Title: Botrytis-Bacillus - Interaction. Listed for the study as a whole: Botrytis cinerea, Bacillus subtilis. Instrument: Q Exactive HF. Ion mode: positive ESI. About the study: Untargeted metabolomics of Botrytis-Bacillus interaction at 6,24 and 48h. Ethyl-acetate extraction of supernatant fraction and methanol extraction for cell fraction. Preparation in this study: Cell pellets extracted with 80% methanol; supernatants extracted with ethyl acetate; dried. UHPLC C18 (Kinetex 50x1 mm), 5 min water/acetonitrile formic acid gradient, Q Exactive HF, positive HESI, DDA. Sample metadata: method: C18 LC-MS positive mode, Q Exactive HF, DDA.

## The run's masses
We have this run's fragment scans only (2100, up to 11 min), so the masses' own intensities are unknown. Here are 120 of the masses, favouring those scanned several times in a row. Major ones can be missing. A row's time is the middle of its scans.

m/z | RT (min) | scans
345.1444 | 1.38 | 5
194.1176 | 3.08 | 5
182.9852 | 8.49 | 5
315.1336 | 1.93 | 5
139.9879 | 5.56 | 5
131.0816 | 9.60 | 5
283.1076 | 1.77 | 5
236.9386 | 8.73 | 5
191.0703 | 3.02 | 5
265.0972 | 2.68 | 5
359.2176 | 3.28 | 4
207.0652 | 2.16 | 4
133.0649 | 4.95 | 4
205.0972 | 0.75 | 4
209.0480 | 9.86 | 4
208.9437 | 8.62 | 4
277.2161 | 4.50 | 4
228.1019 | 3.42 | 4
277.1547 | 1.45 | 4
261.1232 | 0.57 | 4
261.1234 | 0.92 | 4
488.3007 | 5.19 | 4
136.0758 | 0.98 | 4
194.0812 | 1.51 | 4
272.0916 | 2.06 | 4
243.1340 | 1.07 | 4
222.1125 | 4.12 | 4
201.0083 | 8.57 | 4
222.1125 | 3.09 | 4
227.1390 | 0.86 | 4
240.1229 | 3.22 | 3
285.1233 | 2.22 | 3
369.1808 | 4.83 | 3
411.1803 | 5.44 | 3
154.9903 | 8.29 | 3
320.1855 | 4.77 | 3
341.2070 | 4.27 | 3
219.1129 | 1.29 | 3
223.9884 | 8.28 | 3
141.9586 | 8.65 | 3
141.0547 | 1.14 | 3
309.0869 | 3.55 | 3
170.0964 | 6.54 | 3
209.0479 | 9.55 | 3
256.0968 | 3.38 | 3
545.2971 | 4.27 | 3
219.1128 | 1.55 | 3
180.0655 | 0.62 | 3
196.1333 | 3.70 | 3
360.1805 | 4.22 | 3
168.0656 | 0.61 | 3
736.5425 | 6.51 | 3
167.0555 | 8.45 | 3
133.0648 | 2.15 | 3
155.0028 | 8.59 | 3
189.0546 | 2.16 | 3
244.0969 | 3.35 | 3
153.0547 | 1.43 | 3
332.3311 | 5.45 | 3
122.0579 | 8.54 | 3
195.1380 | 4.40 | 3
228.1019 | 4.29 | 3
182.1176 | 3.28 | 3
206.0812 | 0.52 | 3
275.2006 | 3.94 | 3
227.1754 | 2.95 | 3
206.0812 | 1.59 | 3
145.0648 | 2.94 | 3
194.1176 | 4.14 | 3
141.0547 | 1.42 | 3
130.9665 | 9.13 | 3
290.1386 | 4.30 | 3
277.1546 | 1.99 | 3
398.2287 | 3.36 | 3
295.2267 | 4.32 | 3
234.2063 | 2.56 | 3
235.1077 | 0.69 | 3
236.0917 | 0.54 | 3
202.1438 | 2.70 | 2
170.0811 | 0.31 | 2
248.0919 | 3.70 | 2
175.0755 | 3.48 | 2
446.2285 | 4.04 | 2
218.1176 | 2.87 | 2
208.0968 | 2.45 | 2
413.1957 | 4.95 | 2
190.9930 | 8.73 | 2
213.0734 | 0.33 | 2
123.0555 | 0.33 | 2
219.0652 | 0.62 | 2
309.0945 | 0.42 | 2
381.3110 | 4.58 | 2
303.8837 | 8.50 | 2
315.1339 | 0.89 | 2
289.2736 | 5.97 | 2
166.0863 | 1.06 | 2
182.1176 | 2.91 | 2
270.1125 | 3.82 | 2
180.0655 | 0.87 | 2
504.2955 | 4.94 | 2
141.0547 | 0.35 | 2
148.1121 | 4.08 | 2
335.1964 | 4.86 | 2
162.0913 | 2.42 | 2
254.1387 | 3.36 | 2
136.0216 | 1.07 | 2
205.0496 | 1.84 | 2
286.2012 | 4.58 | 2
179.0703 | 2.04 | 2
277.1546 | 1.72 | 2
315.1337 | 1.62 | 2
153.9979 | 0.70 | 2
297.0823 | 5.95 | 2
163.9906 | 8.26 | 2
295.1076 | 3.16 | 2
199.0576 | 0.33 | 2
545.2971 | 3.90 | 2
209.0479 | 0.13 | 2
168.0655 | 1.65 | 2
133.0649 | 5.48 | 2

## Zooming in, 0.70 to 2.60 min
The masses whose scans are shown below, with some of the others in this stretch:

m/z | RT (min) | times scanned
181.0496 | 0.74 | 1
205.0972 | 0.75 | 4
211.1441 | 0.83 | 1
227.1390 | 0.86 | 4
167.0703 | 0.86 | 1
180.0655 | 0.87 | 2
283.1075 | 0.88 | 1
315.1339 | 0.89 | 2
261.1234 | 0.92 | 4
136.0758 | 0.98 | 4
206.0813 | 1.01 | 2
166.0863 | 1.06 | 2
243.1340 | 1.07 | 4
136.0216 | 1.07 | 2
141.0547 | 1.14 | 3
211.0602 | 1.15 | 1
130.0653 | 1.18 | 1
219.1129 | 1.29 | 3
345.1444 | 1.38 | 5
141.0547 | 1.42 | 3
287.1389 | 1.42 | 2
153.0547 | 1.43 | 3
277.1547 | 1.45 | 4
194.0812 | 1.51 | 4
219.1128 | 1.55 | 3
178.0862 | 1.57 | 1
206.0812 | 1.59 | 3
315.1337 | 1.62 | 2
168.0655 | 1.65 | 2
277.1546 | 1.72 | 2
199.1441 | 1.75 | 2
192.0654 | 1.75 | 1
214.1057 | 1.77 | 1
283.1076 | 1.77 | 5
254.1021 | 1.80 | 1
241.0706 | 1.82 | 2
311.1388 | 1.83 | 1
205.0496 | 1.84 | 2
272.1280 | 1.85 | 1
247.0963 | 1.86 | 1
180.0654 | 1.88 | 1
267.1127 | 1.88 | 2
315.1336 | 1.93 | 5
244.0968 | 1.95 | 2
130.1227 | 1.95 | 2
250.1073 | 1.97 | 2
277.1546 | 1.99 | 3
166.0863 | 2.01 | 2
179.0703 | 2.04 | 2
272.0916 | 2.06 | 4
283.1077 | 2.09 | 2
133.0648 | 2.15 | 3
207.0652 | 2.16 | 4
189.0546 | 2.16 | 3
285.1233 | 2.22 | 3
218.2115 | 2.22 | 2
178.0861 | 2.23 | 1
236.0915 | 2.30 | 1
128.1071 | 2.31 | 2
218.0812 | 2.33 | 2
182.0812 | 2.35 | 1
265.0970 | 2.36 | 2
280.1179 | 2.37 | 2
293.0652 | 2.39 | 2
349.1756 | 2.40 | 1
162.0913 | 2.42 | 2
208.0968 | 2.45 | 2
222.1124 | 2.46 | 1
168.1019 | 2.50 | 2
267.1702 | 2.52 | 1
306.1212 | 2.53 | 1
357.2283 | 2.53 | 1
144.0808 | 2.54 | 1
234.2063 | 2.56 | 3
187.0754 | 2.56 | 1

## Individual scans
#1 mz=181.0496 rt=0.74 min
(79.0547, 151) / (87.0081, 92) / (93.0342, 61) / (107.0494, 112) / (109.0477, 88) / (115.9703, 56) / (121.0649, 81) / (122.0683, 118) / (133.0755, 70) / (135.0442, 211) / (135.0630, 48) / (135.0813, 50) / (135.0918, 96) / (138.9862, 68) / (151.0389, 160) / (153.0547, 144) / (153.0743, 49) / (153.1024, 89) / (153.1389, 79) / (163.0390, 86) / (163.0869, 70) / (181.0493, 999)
Mass differences fit CO to 153.0547, CH2O to 151.0389, CH2O2 to 135.0442, C2H2O3 to 107.0494. By mass alone: 153.0547 C8H9O3+, 151.0389 C8H7O3+, 121.0649 C8H9O+, 107.0494 C7H7O+, 87.0081 C3H3O3+, 79.0547 C6H7+.

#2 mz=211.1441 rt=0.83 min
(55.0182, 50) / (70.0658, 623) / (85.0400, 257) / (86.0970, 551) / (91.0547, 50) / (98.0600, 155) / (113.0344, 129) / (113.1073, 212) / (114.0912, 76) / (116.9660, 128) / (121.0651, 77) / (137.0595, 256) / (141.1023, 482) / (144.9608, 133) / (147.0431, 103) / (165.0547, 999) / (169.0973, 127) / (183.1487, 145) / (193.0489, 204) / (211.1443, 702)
Likely formula C11H18N2O2 ([M+H]+, ion C11H19N2O2+). Estimated probability 0.90. Class: Carboxylic acids and derivatives.
Chance of each structure for C11H18N2O2 [M+H]+: Cyclo(proline-leucine), CC(C)CC1NC(=O)C2CCCN2C1=O: 0.22; not listed: 0.78
Annotated peaks: 55.0182 = C3H3O+; 70.0658 = C4H8N+; 85.0400 = C3H5N2O+; 86.0970 = C5H12N+; 91.0547 = C7H7+; 98.0600 = C5H8NO+; 113.0344 = C4H5N2O2+ (C7H14 lost); 113.1073 = C6H13N2+ (C5H6O2 lost); 114.0912 = C6H12NO+ (C5H7NO lost); 121.0651 = C8H9O+ (C3H10N2O lost); 137.0595 = C8H9O2+ (C3H10N2 lost); 141.1023 = C7H13N2O+ (C4H6O lost); 169.0973 = C8H13N2O2+ (C3H6 lost); 183.1487 = C10H19N2O+ (CO lost); 211.1443 = C11H19N2O2+ (precursor)

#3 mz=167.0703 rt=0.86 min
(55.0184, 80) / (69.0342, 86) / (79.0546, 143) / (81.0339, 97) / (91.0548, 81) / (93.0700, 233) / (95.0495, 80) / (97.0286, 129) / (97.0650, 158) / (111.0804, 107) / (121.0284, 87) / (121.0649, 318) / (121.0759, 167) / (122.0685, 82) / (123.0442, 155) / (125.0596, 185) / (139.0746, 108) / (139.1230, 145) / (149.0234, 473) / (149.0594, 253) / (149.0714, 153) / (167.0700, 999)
The ion is C9H11O3+. Estimated probability 1.00.
Annotated peaks: 55.0184 = C3H3O+; 69.0342 = C4H5O+ (C5H6O2 lost); 79.0546 = C6H7+ (C3H4O3 lost); 81.0339 = C5H5O+ (C4H6O2 lost); 91.0548 = C7H7+ (C2H4O3 lost); 93.0700 = C7H9+ (C2H2O3 lost); 95.0495 = C6H7O+ (C3H4O2 lost); 97.0286 = C5H5O2+ (C4H6O lost); 97.0650 = C6H9O+ (C3H2O2 lost); 111.0804 = C7H11O+ (C2O2 lost); 121.0284 = C7H5O2+ (C2H6O lost); 121.0649 = C8H9O+ (CH2O2 lost); 123.0442 = C7H7O2+ (C2H4O lost); 125.0596 = C7H9O2+ (C2H2O lost); 139.0746 = C8H11O2+ (CO lost); 149.0594 = C9H9O2+ (H2O lost); 167.0700 = C9H11O3+ (precursor)

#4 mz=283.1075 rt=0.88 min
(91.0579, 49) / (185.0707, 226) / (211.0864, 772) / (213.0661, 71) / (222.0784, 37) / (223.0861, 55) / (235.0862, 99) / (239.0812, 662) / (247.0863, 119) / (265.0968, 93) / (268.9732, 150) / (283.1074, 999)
Likely formula C16H14N2O3 ([M+H]+, ion C16H15N2O3+). Estimated probability 0.86.
Annotated peaks: 185.0707 = C11H9N2O+ (C5H6O2 lost); 211.0864 = C13H11N2O+ (C3H4O2 lost); 213.0661 = C12H9N2O2+ (C4H6O lost); 223.0861 = C14H11N2O+ (C2H4O2 lost); 235.0862 = C15H11N2O+ (CH4O2 lost); 239.0812 = C14H11N2O2+ (C2H4O lost); 247.0863 = C16H11N2O+ (2 H2O lost); 265.0968 = C16H13N2O2+ (H2O lost); 283.1074 = C16H15N2O3+ (precursor)

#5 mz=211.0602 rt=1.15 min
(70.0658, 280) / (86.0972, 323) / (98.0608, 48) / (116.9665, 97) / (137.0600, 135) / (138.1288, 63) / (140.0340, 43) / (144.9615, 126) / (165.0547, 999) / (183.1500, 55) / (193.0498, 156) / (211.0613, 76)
Mass differences fit H2O to 193.0498, CH2O2 to 165.0547, C2H2O3 to 137.0600. By mass alone: 137.0600 C8H9O2+.

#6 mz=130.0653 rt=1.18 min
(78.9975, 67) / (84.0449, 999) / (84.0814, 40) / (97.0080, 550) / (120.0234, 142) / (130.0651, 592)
Tentative composition C9H8N+. Much of the strong signal is not assigned to this ion.

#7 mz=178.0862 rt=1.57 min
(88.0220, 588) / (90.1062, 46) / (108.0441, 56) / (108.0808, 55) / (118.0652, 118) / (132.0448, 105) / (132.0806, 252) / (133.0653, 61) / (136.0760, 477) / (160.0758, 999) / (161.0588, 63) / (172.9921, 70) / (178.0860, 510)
Likely formula C10H11NO2 ([M+H]+, ion C10H12NO2+). A better scan would help confirm this. Estimated probability 0.79.
Annotated peaks: 108.0441 = C6H6NO+ (C4H6O lost); 108.0808 = C7H10N+ (C3H2O2 lost); 118.0652 = C8H8N+ (C2H4O2 lost); 132.0448 = C8H6NO+ (C2H6O lost); 132.0806 = C9H10N+ (CH2O2 lost); 133.0653 = C9H9O+ (CH3NO lost); 136.0760 = C8H10NO+ (C2H2O lost); 160.0758 = C10H10NO+ (H2O lost); 178.0860 = C10H12NO2+ (precursor)

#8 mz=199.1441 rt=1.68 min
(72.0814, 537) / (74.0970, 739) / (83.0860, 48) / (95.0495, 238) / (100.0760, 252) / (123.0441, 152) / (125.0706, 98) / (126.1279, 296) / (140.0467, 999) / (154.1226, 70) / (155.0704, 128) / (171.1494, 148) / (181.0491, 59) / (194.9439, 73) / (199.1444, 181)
The ion is C10H19N2O2+. Estimated probability 1.00.
Chance of each structure for C10H18N2O2 [M+H]+: 3,6-Diisopropylpiperazine-2,5-dione, CC(C)C1NC(=O)C(C(C)C)NC1=O: 0.16; not listed: 0.84
Annotated peaks: 72.0814 = C4H10N+; 74.0970 = C4H12N+; 83.0860 = C6H11+; 95.0495 = C6H7O+; 100.0760 = C5H10NO+ (C5H9NO lost); 125.0706 = C6H9N2O+ (C4H10O lost); 126.1279 = C8H16N+ (C2H3NO2 lost); 154.1226 = C9H16NO+ (CH3NO lost); 171.1494 = C9H19N2O+ (CO lost); 199.1444 = C10H19N2O2+ (precursor)

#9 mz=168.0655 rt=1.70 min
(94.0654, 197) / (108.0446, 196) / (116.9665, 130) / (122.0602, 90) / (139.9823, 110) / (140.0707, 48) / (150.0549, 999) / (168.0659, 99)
Likely formula C8H9NO3 ([M+H]+, ion C8H10NO3+). Estimated probability 0.89.
Annotated peaks: 94.0654 = C6H8N+ (C2H2O3 lost); 108.0446 = C6H6NO+ (C2H4O2 lost); 122.0602 = C7H8NO+ (CH2O2 lost); 140.0707 = C7H10NO2+ (CO lost); 150.0549 = C8H8NO2+ (H2O lost); 168.0659 = C8H10NO3+ (precursor)

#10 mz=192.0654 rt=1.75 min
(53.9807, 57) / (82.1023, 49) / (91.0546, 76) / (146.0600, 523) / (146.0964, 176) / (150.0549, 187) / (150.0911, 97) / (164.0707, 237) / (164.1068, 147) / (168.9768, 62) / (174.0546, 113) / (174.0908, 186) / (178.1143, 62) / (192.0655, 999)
Likely formula C10H9NO3 ([M+H]+, ion C10H10NO3+). Estimated probability 0.88.
Annotated peaks: 91.0546 = C7H7+; 146.0600 = C9H8NO+ (CH2O2 lost); 150.0549 = C8H8NO2+ (C2H2O lost); 164.0707 = C9H10NO2+ (CO lost); 174.0546 = C10H8NO2+ (H2O lost); 192.0655 = C10H10NO3+ (precursor)

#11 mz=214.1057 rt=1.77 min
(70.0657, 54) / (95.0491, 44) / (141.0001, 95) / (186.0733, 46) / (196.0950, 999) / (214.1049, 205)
Likely formula C8H17NO4 ([M+Na]+, ion C8H17NNaO4+). Estimated probability 0.77.
Annotated peaks: 70.0657 = C4H8N+; 95.0491 = C6H7O+; 186.0733 = C6H13NNaO4+ (C2H4 lost); 196.0950 = C8H15NNaO3+ (H2O lost); 214.1049 = C8H17NNaO4+ (precursor)

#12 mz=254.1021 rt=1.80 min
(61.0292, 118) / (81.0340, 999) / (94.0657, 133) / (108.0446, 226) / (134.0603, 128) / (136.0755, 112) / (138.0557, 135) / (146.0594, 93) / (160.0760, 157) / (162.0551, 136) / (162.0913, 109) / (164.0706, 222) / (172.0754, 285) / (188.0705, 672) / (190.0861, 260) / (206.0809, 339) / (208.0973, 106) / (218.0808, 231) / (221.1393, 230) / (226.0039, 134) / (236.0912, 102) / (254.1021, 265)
Likely formula C12H15NO5 ([M+H]+, ion C12H16NO5+). Estimated probability 0.70.
Chance of each structure for C12H15NO5 [M+H]+: O=Cc1ccc2n1CC1(CC(O)C(CO)O1)OC2: 0.27; O=Cc1ccc2n1CC1(CC(O)C(O)CO1)OC2: 0.15; O=Cc1ccc2n1CC1(CC2)OC(O)C(CO)O1: 0.05; not listed: 0.53
Annotated peaks: 61.0292 = C2H5O2+; 81.0340 = C5H5O+; 94.0657 = C6H8N+; 108.0446 = C6H6NO+; 134.0603 = C8H8NO+; 136.0755 = C8H10NO+; 138.0557 = C7H8NO2+; 146.0594 = C9H8NO+; 160.0760 = C10H10NO+ (C2H6O4 lost); 162.0551 = C9H8NO2+ (C3H8O3 lost); 162.0913 = C10H12NO+ (C2H4O4 lost); 164.0706 = C9H10NO2+ (C3H6O3 lost); 172.0754 = C11H10NO+; 188.0705 = C11H10NO2+; 190.0861 = C11H12NO2+ (CH2O2 + H2O lost); 206.0809 = C11H12NO3+ (CH4O2 lost); 208.0973 = C11H14NO3+ (CH2O2 lost); 218.0808 = C12H12NO3+ (2 H2O lost); 236.0912 = C12H14NO4+ (H2O lost); 254.1021 = C12H16NO5+ (precursor)

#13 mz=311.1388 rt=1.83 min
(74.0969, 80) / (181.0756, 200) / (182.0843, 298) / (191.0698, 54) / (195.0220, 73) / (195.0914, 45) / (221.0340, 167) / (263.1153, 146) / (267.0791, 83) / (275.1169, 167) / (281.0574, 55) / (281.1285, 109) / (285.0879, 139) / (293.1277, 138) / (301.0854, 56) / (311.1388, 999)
The ion is C18H19N2O3+.

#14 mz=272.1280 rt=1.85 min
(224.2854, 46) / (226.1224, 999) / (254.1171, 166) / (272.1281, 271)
Likely formula C16H17NO3 ([M+H]+, ion C16H18NO3+). Estimated probability 0.89.
Annotated peaks: 226.1224 = C15H16NO+ (CH2O2 lost); 254.1171 = C16H16NO2+ (H2O lost); 272.1281 = C16H18NO3+ (precursor)

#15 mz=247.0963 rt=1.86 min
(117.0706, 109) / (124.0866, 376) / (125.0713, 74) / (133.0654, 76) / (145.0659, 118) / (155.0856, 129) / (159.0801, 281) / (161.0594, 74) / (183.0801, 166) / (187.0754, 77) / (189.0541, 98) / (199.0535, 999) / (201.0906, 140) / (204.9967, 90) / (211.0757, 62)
Likely formula C14H14O4 ([M+H]+, ion C14H15O4+). Much of the strong signal is not assigned to this ion.

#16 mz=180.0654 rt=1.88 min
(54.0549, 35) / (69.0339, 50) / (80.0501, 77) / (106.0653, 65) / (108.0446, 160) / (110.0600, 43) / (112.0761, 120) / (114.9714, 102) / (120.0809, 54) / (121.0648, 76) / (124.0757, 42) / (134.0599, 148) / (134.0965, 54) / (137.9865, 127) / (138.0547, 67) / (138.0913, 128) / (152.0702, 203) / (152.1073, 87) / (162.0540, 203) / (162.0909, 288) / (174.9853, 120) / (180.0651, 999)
Tentative composition C9H10NO3+.

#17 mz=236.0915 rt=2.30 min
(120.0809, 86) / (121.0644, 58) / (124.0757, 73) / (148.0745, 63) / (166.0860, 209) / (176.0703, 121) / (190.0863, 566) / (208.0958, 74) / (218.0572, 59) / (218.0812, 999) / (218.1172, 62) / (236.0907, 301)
Likely formula C12H13NO4 ([M+H]+, ion C12H14NO4+). Estimated probability 0.86.
Chance of each structure for C12H13NO4 [M+H]+: 2-(2-oxopropanoylamino)-3-phenylpropanoic acid, CC(=O)C(=O)NC(Cc1ccccc1)C(=O)O: 0.26; not listed: 0.74
Annotated peaks: 120.0809 = C8H10N+; 121.0644 = C8H9O+; 124.0757 = C7H10NO+; 166.0860 = C9H12NO2+ (C3H2O2 lost); 176.0703 = C10H10NO2+ (C2H4O2 lost); 190.0863 = C11H12NO2+ (CH2O2 lost); 218.0812 = C12H12NO3+ (H2O lost); 236.0907 = C12H14NO4+ (precursor)

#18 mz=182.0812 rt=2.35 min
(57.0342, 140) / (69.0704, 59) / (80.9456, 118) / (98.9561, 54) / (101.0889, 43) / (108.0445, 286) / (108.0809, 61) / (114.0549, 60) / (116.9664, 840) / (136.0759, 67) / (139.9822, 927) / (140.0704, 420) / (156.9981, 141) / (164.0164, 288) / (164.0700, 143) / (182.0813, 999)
Tentative composition C9H12NO3+. Much of the strong signal is not assigned to this ion.

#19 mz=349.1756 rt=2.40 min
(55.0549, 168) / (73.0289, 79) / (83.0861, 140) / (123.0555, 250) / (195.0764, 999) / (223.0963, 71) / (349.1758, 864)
Tentative composition C18H25N2O5+. Estimated probability 0.83.
Annotated peaks: 55.0549 = C4H7+; 73.0289 = C3H5O2+; 83.0861 = C6H11+; 123.0555 = C6H7N2O+; 195.0764 = C9H11N2O3+; 223.0963 = C12H15O4+; 349.1758 = C18H25N2O5+ (precursor)

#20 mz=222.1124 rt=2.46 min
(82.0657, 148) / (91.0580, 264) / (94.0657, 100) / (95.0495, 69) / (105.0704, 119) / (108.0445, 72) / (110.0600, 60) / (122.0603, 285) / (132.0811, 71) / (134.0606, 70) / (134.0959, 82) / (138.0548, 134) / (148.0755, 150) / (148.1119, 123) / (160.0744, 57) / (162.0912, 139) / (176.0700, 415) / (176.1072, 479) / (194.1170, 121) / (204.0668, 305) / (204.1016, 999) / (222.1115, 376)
Likely formula C12H15NO3 ([M+H]+, ion C12H16NO3+). Estimated probability 0.75.
Annotated peaks: 82.0657 = C5H8N+; 94.0657 = C6H8N+; 95.0495 = C6H7O+; 105.0704 = C8H9+; 108.0445 = C6H6NO+; 110.0600 = C6H8NO+; 122.0603 = C7H8NO+; 132.0811 = C9H10N+ (C3H6O3 lost); 134.0606 = C8H8NO+ (C4H8O2 lost); 134.0959 = C9H12N+ (C3H4O3 lost); 138.0548 = C7H8NO2+ (C5H8O lost); 148.0755 = C9H10NO+ (C3H6O2 lost); 148.1119 = C10H14N+ (C2H2O3 lost); 162.0912 = C10H12NO+ (C2H4O2 lost); 176.0700 = C10H10NO2+ (C2H6O lost); 176.1072 = C11H14NO+ (CH2O2 lost); 194.1170 = C11H16NO2+ (CO lost); 204.1016 = C12H14NO2+ (H2O lost); 222.1115 = C12H16NO3+ (precursor)

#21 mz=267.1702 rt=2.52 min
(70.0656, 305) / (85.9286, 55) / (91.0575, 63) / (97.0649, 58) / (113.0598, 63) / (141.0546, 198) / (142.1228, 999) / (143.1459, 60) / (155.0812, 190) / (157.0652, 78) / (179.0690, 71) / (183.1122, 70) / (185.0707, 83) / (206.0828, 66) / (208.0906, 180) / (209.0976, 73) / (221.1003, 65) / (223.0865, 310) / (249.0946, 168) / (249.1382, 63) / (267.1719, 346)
Tentative composition C14H23N2O3+. Estimated probability 0.61.
Annotated peaks: 70.0656 = C4H8N+; 97.0649 = C6H9O+; 113.0598 = C6H9O2+; 141.0546 = C7H9O3+; 142.1228 = C8H16NO+; 155.0812 = C7H11N2O2+; 157.0652 = C11H9O+; 183.1122 = C9H15N2O2+ (C5H8O lost); 267.1719 = C14H23N2O3+ (precursor)

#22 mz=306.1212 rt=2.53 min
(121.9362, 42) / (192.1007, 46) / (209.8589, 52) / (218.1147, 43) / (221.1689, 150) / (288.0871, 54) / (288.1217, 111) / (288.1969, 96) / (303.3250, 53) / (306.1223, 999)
The ion is C16H17N3NaO2+. Another ion of the same compound would help confirm this.

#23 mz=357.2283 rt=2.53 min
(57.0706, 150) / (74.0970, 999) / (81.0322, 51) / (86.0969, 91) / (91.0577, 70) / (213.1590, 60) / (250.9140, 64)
Tentative formulas, best first: C20H29N4O2+ 0.27. By mass alone: 86.0969 C5H12N+, 74.0970 C4H12N+.

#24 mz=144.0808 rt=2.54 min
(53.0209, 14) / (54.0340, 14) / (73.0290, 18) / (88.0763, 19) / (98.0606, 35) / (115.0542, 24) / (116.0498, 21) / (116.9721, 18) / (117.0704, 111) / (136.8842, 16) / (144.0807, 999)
The ion is C10H10N+. A better scan would help confirm this. Estimated probability 0.98.
Annotated peaks: 54.0340 = C3H4N+ (C7H6 lost); 115.0542 = C9H7+ (CH3N lost); 116.0498 = C8H6N+ (C2H4 lost); 117.0704 = C9H9+ (HCN lost); 144.0807 = C10H10N+ (precursor)

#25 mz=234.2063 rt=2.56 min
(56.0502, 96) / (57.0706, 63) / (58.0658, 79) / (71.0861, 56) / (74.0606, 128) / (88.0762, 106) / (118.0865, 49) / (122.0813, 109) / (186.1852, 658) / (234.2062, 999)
Tentatively N,N-bis(2-hydroxyethyl)octan-1-amine oxide, CCCCCCCC[N+]([O-])(CCO)CCO (C12H27NO3, [M+H]+). Estimated probability 0.53.
Chance of each structure for C12H27NO3 [M+H]+: N,N-bis(2-hydroxyethyl)octan-1-amine oxide, CCCCCCCC[N+]([O-])(CCO)CCO: 0.53; CCCCC(CC)C[N+]([O-])(CCO)CCO (in silico): 0.03; not listed: 0.44
Annotated peaks: 56.0502 = C3H6N+; 57.0706 = C4H9+; 58.0658 = C3H8N+; 71.0861 = C5H11+; 74.0606 = C3H8NO+; 88.0762 = C4H10NO+; 118.0865 = C5H12NO2+; 122.0813 = C4H12NO3+; 186.1852 = C11H24NO+ (CH4O2 lost); 234.2062 = C12H28NO3+ (precursor)

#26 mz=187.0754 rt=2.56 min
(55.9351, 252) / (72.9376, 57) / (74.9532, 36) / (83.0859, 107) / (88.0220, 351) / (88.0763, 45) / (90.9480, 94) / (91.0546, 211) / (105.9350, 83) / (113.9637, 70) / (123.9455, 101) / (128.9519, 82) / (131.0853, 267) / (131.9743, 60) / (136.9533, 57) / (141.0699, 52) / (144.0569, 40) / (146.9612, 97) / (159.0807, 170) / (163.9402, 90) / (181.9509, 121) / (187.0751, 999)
Tentative composition C12H11O2+.

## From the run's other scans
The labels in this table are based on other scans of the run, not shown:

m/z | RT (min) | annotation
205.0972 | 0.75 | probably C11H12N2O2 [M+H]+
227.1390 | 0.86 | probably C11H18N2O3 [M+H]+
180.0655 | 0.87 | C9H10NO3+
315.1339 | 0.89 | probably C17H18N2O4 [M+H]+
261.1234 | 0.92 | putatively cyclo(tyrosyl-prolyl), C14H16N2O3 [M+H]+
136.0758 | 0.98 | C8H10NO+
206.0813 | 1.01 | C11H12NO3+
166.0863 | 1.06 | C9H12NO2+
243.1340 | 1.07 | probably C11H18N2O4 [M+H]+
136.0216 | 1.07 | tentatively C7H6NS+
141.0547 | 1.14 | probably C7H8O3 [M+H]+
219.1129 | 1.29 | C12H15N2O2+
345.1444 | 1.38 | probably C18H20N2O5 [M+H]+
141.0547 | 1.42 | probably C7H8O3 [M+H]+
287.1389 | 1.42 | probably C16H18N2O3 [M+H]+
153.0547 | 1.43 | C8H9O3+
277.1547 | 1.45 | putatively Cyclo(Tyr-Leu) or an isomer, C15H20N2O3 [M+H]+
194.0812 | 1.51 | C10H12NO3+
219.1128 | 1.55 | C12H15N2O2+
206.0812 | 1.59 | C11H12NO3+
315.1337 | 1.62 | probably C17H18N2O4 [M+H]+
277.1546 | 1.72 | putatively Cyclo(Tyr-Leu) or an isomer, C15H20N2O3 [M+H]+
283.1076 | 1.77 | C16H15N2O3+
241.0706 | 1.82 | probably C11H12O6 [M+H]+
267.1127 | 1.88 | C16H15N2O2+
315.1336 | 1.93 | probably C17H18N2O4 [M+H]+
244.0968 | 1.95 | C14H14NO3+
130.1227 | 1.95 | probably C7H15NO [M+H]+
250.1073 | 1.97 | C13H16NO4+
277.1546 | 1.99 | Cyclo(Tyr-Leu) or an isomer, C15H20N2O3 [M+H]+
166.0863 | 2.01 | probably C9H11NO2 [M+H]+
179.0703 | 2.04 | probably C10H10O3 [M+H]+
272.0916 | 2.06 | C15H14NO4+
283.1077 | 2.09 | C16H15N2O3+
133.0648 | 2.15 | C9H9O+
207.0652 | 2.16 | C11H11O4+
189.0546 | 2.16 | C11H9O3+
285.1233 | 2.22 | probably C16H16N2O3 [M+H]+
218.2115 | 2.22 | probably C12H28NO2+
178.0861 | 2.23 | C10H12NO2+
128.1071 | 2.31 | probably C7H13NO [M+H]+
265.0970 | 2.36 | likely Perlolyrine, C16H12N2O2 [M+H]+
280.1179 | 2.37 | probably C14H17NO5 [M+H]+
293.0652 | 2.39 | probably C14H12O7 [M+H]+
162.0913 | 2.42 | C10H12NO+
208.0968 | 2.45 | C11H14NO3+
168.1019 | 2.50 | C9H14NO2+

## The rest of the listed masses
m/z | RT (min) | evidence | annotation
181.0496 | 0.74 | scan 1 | unassigned
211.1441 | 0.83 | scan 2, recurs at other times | probably C11H18N2O2 [M+H]+ (perhaps background, or a peak's tail)
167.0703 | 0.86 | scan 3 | C9H11O3+
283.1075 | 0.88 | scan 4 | probably C16H14N2O3 [M+H]+
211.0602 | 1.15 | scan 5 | unassigned
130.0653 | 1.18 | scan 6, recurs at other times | tentatively C9H8N+ (the spectrum may be mixed) (perhaps background, or a peak's tail)
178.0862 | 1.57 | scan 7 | probably C10H11NO2 [M+H]+
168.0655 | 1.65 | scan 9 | probably C8H9NO3 [M+H]+
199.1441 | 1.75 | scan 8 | C10H19N2O2+
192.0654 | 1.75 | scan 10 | probably C10H9NO3 [M+H]+
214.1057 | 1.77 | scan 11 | probably C8H17NO4 [M+Na]+
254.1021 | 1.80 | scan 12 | probably C12H15NO5 [M+H]+
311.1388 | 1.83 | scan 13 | probably C18H19N2O3+
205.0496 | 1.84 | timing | probably [M+H-2H2O]+ of the molecule that gives 241.0706 (C11H12O6)
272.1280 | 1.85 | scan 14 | probably C16H17NO3 [M+H]+
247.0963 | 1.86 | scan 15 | probably C14H14O4 [M+H]+ (the spectrum may be mixed)
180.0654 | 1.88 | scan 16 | tentatively C9H10NO3+
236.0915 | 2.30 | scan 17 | probably C12H13NO4 [M+H]+
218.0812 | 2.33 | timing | probably [M+H-H2O]+ of the molecule that gives 236.0915 (C12H13NO4)
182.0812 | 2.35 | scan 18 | tentatively C9H12NO3+ (the spectrum may be mixed)
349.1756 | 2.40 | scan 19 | tentatively C18H25N2O5+
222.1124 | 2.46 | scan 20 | probably C12H15NO3 [M+H]+
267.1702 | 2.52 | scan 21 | tentatively C14H23N2O3+
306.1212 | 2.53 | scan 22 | probably C16H17N3NaO2+
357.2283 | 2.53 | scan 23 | unassigned
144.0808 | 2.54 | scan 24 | probably C10H10N+
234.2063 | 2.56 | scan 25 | tentatively N,N-bis(2-hydroxyethyl)octan-1-amine oxide, C12H27NO3 [M+H]+, usually a lab contaminant
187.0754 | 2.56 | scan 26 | tentatively C12H11O2+

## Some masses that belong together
- At 1.82 min, 2 masses probably come from one molecule, C11H12O6: 241.0706 [M+H]+ and 205.0496 [M+H-2H2O]+.
- At 2.30 min, 2 masses probably come from one molecule, C12H13NO4: 236.0915 [M+H]+ and 218.0812 [M+H-H2O]+.